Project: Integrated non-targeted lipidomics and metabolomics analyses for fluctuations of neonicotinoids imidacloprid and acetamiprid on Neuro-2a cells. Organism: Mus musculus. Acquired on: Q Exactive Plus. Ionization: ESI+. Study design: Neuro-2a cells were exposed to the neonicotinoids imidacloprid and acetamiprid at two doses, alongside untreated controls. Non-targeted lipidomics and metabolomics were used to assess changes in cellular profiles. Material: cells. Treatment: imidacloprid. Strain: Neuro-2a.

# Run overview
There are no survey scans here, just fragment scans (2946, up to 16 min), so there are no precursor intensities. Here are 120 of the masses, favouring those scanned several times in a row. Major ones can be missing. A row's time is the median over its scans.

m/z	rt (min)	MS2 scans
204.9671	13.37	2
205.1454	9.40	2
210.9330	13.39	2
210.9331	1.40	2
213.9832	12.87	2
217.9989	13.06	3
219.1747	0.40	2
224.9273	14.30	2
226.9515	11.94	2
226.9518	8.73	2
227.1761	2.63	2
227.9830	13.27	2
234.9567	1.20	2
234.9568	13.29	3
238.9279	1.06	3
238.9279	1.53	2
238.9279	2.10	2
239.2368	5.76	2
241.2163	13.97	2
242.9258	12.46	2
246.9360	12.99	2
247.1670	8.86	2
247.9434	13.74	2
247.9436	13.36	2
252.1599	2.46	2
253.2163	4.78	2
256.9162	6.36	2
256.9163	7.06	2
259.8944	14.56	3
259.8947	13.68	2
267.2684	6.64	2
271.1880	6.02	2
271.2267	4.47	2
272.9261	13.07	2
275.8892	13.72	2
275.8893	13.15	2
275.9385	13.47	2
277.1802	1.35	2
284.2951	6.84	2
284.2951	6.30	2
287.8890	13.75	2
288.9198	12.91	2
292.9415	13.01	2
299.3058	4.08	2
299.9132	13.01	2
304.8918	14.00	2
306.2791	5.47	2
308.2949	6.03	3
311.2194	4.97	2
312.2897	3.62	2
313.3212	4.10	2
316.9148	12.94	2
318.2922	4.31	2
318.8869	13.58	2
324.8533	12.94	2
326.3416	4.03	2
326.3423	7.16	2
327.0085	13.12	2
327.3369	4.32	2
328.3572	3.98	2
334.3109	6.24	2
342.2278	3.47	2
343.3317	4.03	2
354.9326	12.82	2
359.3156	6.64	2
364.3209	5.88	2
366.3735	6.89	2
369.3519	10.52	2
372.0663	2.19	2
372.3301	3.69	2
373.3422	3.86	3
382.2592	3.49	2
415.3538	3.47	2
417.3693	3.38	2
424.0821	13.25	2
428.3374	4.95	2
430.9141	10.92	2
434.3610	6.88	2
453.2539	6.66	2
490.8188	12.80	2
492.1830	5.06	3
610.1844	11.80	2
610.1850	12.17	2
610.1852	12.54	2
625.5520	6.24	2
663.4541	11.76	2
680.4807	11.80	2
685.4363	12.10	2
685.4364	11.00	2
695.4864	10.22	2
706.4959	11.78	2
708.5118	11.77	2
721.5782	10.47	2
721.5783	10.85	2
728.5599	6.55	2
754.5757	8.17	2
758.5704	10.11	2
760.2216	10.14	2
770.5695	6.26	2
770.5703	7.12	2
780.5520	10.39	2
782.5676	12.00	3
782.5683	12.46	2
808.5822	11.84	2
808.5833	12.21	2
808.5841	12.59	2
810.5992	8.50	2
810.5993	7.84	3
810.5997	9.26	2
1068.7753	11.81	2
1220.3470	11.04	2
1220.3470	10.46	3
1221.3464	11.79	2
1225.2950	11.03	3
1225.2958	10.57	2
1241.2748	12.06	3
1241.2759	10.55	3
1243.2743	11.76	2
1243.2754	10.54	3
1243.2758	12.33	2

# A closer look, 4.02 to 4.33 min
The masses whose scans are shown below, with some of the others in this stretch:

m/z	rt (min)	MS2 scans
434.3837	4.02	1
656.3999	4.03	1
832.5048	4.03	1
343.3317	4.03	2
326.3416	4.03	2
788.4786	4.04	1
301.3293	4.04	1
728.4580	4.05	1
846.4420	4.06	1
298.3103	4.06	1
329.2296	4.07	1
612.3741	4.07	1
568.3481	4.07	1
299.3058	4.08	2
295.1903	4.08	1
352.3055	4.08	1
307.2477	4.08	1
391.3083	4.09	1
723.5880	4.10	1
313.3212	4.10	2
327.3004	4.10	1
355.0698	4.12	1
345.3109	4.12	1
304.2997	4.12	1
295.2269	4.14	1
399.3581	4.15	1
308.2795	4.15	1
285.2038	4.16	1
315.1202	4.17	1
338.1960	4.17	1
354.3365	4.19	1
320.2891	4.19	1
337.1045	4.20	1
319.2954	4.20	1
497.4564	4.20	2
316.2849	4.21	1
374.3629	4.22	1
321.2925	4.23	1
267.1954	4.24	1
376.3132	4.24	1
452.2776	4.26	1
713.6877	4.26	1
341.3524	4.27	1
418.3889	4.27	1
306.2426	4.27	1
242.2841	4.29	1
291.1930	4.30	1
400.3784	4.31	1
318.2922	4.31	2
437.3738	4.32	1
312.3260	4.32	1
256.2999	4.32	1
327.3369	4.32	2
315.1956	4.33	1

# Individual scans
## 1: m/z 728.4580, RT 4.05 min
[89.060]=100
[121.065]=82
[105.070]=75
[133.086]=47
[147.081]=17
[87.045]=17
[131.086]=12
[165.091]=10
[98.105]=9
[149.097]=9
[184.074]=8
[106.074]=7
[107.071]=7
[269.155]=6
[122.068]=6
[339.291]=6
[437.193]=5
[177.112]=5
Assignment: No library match. No formula scored well. Small ions: 149.097 C10H13O+, 133.086 C6H13O3+, 131.086 C10H11+, 121.065 C8H9O+, 107.071 C4H11O3+, 105.070 C8H9+, 89.060 C4H9O2+, 87.045 C4H7O2+.

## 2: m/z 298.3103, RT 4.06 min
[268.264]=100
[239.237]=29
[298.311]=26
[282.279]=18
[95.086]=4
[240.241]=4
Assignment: Composition C19H40NO+; not identified further.
Peak assignments: 95.086 = C7H11+; 239.237 = C16H31O+ loss of C3H9N; 268.264 = C17H34NO+ loss of C2H6; 282.279 = C18H36NO+ loss of CH4; 298.311 = C19H40NO+ precursor
Chance of each structure for C19H40NO [M]+: trimethyl(5-oxohexadecyl)azanium, CCCCCCCCCCCC(=O)CCCC[N+](C)(C)C, p=0.16; other, p=0.84

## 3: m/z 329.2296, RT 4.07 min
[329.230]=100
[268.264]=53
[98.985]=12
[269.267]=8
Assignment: Composition C16H34NaO5+; not identified further. This ion alone may not settle the call.

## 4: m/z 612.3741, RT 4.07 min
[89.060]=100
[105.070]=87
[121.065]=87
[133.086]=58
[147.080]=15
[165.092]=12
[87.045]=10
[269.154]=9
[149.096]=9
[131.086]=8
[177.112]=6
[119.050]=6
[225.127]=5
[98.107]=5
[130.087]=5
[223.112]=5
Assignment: Likely formula C32H50O10 ([M+NH4]+, ion C32H54NO10+).
Peak assignments: 87.045 = C4H7O2+; 89.060 = C4H9O2+; 105.070 = C8H9+; 119.050 = C8H7O+; 121.065 = C8H9O+; 131.086 = C10H11+; 133.086 = C6H13O3+; 147.080 = C10H11O+; 149.096 = C10H13O+; 165.092 = C10H13O2+; 177.112 = C8H17O4+; 223.112 = C16H15O+; 225.127 = C16H17O+; 269.154 = C18H21O2+
Chance of each structure for C32H50O10 [M+NH4]+: CC(c1ccccc1)c1ccc(OCCOCCOCCOCCOCCOCCOCCOCCOCCO)cc1 (in silico), p=0.09; OCCOCCOCCOCCOCCOCCOCCOCCOCCOc1ccccc1CCc1ccccc1 (in silico), p=0.03; other, p=0.88

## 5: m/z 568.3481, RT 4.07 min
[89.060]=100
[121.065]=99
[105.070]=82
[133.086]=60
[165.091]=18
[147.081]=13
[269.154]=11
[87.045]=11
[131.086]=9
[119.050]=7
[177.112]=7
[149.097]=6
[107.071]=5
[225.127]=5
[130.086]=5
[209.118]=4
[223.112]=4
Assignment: Likely formula C30H46O9 ([M+NH4]+, ion C30H50NO9+).
Peak assignments: 87.045 = C4H7O2+; 89.060 = C4H9O2+; 105.070 = C8H9+; 107.071 = C4H11O3+; 119.050 = C8H7O+; 121.065 = C8H9O+; 131.086 = C10H11+; 133.086 = C6H13O3+; 147.081 = C10H11O+; 149.097 = C10H13O+; 165.091 = C10H13O2+; 177.112 = C8H17O4+; 209.118 = C12H17O3+; 223.112 = C16H15O+; 269.154 = C18H21O2+
Chance of each structure for C30H46O9 [M+NH4]+: CC(c1ccccc1)c1ccc(OCCOCCOCCOCCOCCOCCOCCOCCO)cc1 (in silico), p=0.10; other, p=0.90

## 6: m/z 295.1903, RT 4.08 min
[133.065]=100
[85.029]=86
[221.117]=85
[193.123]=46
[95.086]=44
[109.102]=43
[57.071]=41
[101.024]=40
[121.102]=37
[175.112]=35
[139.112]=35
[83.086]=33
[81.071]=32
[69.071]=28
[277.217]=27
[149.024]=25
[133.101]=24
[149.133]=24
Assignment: Composition C17H27O4+; not identified further.
Peak assignments: 57.071 = C4H9+; 69.071 = C5H9+; 81.071 = C6H9+; 83.086 = C6H11+; 85.029 = C4H5O2+; 95.086 = C7H11+; 101.024 = C4H5O3+; 109.102 = C8H13+; 121.102 = C9H13+; 133.065 = C9H9O+; 133.101 = C10H13+; 139.112 = C9H15O+; 149.024 = C8H5O3+; 149.133 = C11H17+; 175.112 = C12H15O+; 193.123 = C12H17O2+; 221.117 = C13H17O3+ loss of C4H10O

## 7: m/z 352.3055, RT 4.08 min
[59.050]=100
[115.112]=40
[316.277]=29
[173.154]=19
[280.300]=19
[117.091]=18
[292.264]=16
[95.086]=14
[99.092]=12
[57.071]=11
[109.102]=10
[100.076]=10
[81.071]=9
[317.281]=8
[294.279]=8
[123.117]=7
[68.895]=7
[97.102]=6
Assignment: Best ion formula, uncertain: C18H42NO5+. This spectrum alone may not be enough to confirm it.
Peak assignments: 57.071 = C4H9+; 59.050 = C3H7O+; 81.071 = C6H9+; 95.086 = C7H11+; 97.102 = C7H13+; 109.102 = C8H13+; 115.112 = C7H15O+; 117.091 = C6H13O2+; 123.117 = C9H15+; 173.154 = C10H21O2+

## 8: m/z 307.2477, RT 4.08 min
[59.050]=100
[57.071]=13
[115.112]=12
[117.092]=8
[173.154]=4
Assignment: Likely formula C16H34O5 ([M+H]+, ion C16H35O5+). Likely class: Organooxygen compounds.
Peak assignments: 57.071 = C4H9+; 59.050 = C3H7O+; 115.112 = C7H15O+; 117.092 = C6H13O2+; 173.154 = C10H21O2+

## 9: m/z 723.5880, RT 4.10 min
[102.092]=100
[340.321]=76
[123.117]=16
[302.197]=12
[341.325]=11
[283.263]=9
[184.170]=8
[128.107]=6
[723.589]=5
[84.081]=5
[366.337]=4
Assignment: Best ion formula, uncertain: C42H79N2O7+.
Peak assignments: 84.081 = C5H10N+; 102.092 = C5H12NO+; 123.117 = C9H15+; 128.107 = C7H14NO+; 184.170 = C11H22NO+; 302.197 = C15H28NO5+; 340.321 = C21H42NO2+; 366.337 = C23H44NO2+; 723.589 = C42H79N2O7+ precursor

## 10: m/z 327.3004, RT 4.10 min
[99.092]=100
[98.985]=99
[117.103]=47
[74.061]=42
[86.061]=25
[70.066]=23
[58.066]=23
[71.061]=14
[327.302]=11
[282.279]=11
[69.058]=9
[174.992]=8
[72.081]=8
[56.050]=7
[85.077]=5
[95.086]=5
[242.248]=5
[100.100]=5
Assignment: Best ion formula, uncertain: C19H39N2O2+.
Peak assignments: 56.050 = C3H6N+; 58.066 = C3H8N+; 70.066 = C4H8N+; 71.061 = C3H7N2+; 72.081 = C4H10N+; 74.061 = C3H8NO+; 85.077 = C4H9N2+; 86.061 = C4H8NO+; 95.086 = C7H11+; 99.092 = C5H11N2+; 117.103 = C5H13N2O+; 242.248 = C15H32NO+ loss of C4H7NO; 282.279 = C18H36NO+ loss of CH3NO; 327.302 = C19H39N2O2+ precursor

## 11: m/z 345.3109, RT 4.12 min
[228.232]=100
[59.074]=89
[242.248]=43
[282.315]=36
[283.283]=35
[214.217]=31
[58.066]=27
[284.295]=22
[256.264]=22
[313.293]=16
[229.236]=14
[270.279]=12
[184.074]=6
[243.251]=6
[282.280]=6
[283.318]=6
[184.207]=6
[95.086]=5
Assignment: Best ion formula, uncertain: C19H41N2O3+. This ion alone may not settle the call.
Peak assignments: 58.066 = C3H8N+; 95.086 = C7H11+; 184.207 = C12H26N+; 214.217 = C13H28NO+; 228.232 = C14H30NO+; 242.248 = C15H32NO+; 256.264 = C16H34NO+ loss of C3H7NO2; 270.279 = C17H36NO+ loss of C2H5NO2; 282.280 = C18H36NO+ loss of CH5NO2

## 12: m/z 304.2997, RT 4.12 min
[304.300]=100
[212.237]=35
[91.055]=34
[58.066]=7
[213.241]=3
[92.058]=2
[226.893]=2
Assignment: [M]+ of C21H38N: Benzododecinium, CCCCCCCCCCCC[N+](C)(C)Cc1ccccc1, or an isomer much like it. Likely class: Benzene and substituted derivatives.
Peak assignments: 58.066 = C3H8N+; 91.055 = C7H7+; 212.237 = C14H30N+ loss of C7H8; 304.300 = C21H38N+ precursor

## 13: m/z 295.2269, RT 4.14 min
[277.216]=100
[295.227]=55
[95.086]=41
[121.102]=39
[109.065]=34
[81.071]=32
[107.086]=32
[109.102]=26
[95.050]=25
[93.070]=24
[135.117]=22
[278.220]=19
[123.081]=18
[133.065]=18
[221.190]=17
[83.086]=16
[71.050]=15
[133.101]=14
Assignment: Likely formula C18H30O3 ([M+H]+, ion C18H31O3+).
Peak assignments: 71.050 = C4H7O+; 81.071 = C6H9+; 83.086 = C6H11+; 93.070 = C7H9+; 95.050 = C6H7O+; 95.086 = C7H11+; 107.086 = C8H11+; 109.065 = C7H9O+; 109.102 = C8H13+; 121.102 = C9H13+; 123.081 = C8H11O+; 133.065 = C9H9O+; 133.101 = C10H13+; 135.117 = C10H15+; 221.190 = C15H25O+ loss of C3H6O2; 277.216 = C18H29O2+ loss of H2O; 295.227 = C18H31O3+ precursor

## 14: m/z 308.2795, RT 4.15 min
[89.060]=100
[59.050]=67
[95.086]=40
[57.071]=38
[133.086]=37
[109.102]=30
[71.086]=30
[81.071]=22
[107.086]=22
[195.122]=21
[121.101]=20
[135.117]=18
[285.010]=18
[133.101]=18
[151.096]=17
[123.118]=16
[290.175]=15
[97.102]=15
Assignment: Best ion formula, uncertain: C16H38NO4+. This spectrum alone may not be enough to confirm it.
Peak assignments: 57.071 = C4H9+; 59.050 = C3H7O+; 71.086 = C5H11+; 81.071 = C6H9+; 95.086 = C7H11+; 97.102 = C7H13+; 107.086 = C8H11+; 109.102 = C8H13+; 121.101 = C9H13+; 123.118 = C9H15+; 133.101 = C10H13+; 135.117 = C10H15+; 151.096 = C6H15O4+
Chance of each structure for C16H34O4 [M+NH4]+: 2-[2-(2-decoxyethoxy)ethoxy]ethanol, CCCCCCCCCCOCCOCCOCCO, p=0.14; other, p=0.86

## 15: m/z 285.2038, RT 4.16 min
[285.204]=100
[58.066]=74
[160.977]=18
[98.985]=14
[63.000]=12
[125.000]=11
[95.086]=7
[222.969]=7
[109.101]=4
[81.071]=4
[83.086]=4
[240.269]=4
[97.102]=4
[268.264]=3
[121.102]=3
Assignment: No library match. No formula scored well. Small ions: 83.086 C6H11+, 81.071 C6H9+, 58.066 C3H8N+.

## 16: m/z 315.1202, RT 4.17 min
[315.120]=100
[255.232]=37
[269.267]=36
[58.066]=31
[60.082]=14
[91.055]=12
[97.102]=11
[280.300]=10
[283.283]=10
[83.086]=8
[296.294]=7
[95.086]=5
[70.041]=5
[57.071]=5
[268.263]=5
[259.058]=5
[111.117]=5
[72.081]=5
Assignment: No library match. No formula scored well. Mass differences fit C4H8 to 259.058. Small ions: 111.117 C8H15+, 97.102 C7H13+, 95.086 C7H11+, 91.055 C7H7+, 83.086 C6H11+, 72.081 C4H10N+, 60.082 C3H10N+, 58.066 C3H8N+, 57.071 C4H9+.

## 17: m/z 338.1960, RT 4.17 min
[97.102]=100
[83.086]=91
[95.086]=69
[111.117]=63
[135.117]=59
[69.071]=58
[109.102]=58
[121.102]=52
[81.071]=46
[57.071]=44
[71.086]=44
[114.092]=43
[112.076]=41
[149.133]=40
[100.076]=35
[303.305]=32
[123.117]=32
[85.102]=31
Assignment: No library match. Ranked ion formulas (unconfirmed): C18H28NO5+ 0.81. If C18H28NO5+: fragment formulas: 149.133 C11H17+, 135.117 C10H15+, 123.117 C9H15+, 121.102 C9H13+, 114.092 C6H12NO+, 112.076 C6H10NO+, 111.117 C8H15+, 109.102 C8H13+, 100.076 C5H10NO+, 97.102 C7H13+, 95.086 C7H11+, 85.102 C6H13+, 83.086 C6H11+, 81.071 C6H9+, 71.086 C5H11+, 69.071 C5H9+, 57.071 C4H9+. Mass differences fit C8H13NO5 to 135.117.

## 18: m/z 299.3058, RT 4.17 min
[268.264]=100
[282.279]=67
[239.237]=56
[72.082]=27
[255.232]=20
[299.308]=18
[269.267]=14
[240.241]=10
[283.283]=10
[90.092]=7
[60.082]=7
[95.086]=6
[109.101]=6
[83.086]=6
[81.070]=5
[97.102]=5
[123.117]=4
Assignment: Composition C18H39N2O+; not identified further.
Peak assignments: 60.082 = C3H10N+; 72.082 = C4H10N+; 81.070 = C6H9+; 83.086 = C6H11+; 90.092 = C4H12NO+; 95.086 = C7H11+; 97.102 = C7H13+; 109.101 = C8H13+; 123.117 = C9H15+; 239.237 = C16H31O+ loss of C2H8N2; 268.264 = C17H34NO+ loss of CH5N; 282.279 = C18H36NO+ loss of NH3; 299.308 = C18H39N2O+ precursor

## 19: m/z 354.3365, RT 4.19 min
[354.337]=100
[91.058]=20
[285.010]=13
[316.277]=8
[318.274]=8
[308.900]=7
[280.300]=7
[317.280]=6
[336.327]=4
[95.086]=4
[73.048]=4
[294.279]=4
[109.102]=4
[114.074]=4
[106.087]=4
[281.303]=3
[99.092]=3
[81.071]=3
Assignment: Best ion formula, uncertain: C22H44NO2+.

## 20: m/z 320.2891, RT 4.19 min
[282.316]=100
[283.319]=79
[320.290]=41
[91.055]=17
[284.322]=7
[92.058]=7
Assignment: Best ion formula, uncertain: C19H41ClN+. What was isolated is the M+2 isotope of that ion.

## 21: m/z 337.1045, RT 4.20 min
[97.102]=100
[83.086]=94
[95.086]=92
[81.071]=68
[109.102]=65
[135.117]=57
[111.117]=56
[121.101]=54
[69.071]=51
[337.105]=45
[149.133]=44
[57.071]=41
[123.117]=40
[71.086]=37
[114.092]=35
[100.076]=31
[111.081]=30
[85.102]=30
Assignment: Best ion formula, uncertain: C18H18NaO5+. This spectrum alone may not be enough to confirm it.
Peak assignments: 57.071 = C4H9+; 69.071 = C5H9+; 71.086 = C5H11+; 81.071 = C6H9+; 83.086 = C6H11+; 85.102 = C6H13+; 95.086 = C7H11+; 97.102 = C7H13+; 109.102 = C8H13+; 111.081 = C7H11O+; 121.101 = C9H13+; 135.117 = C10H15+; 337.105 = C18H18NaO5+ precursor
Chance of each structure for C18H18O5 [M+Na]+: Diethylene glycol dibenzoate, O=C(OCCOCCOC(=O)c1ccccc1)c1ccccc1, p=0.45; other, p=0.55

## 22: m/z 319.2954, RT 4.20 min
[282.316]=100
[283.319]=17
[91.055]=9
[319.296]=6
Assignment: Composition C19H41ClN+; not identified further. What was isolated is the M+1 isotope of that ion.

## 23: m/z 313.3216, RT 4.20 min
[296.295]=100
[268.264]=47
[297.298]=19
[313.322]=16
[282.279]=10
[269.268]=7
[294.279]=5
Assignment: Composition C19H41N2O+; not identified further.
Peak assignments: 268.264 = C17H34NO+ loss of C2H7N; 282.279 = C18H36NO+ loss of CH5N; 296.295 = C19H38NO+ loss of NH3; 313.322 = C19H41N2O+ precursor

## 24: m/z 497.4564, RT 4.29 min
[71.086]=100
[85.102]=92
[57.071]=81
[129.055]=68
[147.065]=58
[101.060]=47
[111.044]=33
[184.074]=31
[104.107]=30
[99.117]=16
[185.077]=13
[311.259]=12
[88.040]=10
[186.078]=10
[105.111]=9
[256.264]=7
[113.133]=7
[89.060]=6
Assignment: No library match. No formula scored well. Small ions: 129.055 C6H9O3+, 113.133 C8H17+, 111.044 C6H7O2+, 104.107 C5H14NO+, 101.060 C5H9O2+, 99.117 C7H15+, 89.060 C4H9O2+, 88.040 C3H6NO2+, 85.102 C6H13+, 71.086 C5H11+, 57.071 C4H9+.

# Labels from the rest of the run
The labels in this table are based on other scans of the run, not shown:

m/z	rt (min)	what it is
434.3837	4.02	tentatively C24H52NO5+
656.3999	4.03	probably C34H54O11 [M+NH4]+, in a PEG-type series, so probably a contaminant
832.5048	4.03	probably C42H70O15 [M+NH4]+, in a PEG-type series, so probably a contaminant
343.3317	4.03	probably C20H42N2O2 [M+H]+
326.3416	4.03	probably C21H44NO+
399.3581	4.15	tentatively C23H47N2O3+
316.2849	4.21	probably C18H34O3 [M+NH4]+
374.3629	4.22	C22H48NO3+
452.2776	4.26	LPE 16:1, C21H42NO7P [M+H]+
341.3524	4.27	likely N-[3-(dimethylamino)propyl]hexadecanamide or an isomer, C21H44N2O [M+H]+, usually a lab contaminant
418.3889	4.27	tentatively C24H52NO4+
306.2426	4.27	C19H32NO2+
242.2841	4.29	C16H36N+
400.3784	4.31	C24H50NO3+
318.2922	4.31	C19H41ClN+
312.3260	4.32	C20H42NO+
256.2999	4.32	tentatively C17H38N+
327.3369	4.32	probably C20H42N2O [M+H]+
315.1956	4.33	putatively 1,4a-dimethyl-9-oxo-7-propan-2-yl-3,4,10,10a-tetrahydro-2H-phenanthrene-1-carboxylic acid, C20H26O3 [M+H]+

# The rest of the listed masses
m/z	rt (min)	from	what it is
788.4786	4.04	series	probably an ethoxylated polymer, in a series with steps of C2H4O
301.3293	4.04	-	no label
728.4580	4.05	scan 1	no label
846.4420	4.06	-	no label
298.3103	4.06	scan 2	C19H40NO+
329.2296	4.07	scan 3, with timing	probably [M+Na]+ of the molecule that gives 307.2477 (C16H34O5)
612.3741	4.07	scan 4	probably C32H50O10 [M+NH4]+, in a PEG-type series, so probably a contaminant
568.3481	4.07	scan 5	probably C30H46O9 [M+NH4]+, in a PEG-type series, so probably a contaminant
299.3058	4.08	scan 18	C18H39N2O+
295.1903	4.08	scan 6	C17H27O4+
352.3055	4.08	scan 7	tentatively C18H42NO5+, in a PEG-type series, so probably a contaminant
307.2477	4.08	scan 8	probably C16H34O5 [M+H]+
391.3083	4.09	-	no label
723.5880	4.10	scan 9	tentatively C42H79N2O7+
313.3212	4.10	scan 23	C19H41N2O+
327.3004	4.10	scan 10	tentatively C19H39N2O2+
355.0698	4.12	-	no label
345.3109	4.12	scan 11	tentatively C19H41N2O3+
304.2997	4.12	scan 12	Benzododecinium or an isomer, C21H38N [M]+, usually a lab contaminant
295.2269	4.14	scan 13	probably C18H30O3 [M+H]+
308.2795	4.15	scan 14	tentatively C16H38NO4+, in a PEG-type series, so probably a contaminant
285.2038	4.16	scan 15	no label
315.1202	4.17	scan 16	no label
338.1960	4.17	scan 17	no label
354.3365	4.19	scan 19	tentatively C22H44NO2+
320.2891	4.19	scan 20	perhaps an isotope peak of C19H41ClN+
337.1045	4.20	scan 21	tentatively C18H18NaO5+
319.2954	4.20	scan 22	perhaps an isotope peak of C19H41ClN+
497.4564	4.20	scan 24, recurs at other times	no label (perhaps background, or a peak's tail)
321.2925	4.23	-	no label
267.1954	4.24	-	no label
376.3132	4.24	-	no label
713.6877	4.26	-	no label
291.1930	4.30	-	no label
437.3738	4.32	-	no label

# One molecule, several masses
- At 4.08 min, 2 masses probably come from one molecule, C16H34O5: 307.2477 [M+H]+ and 329.2296 [M+Na]+.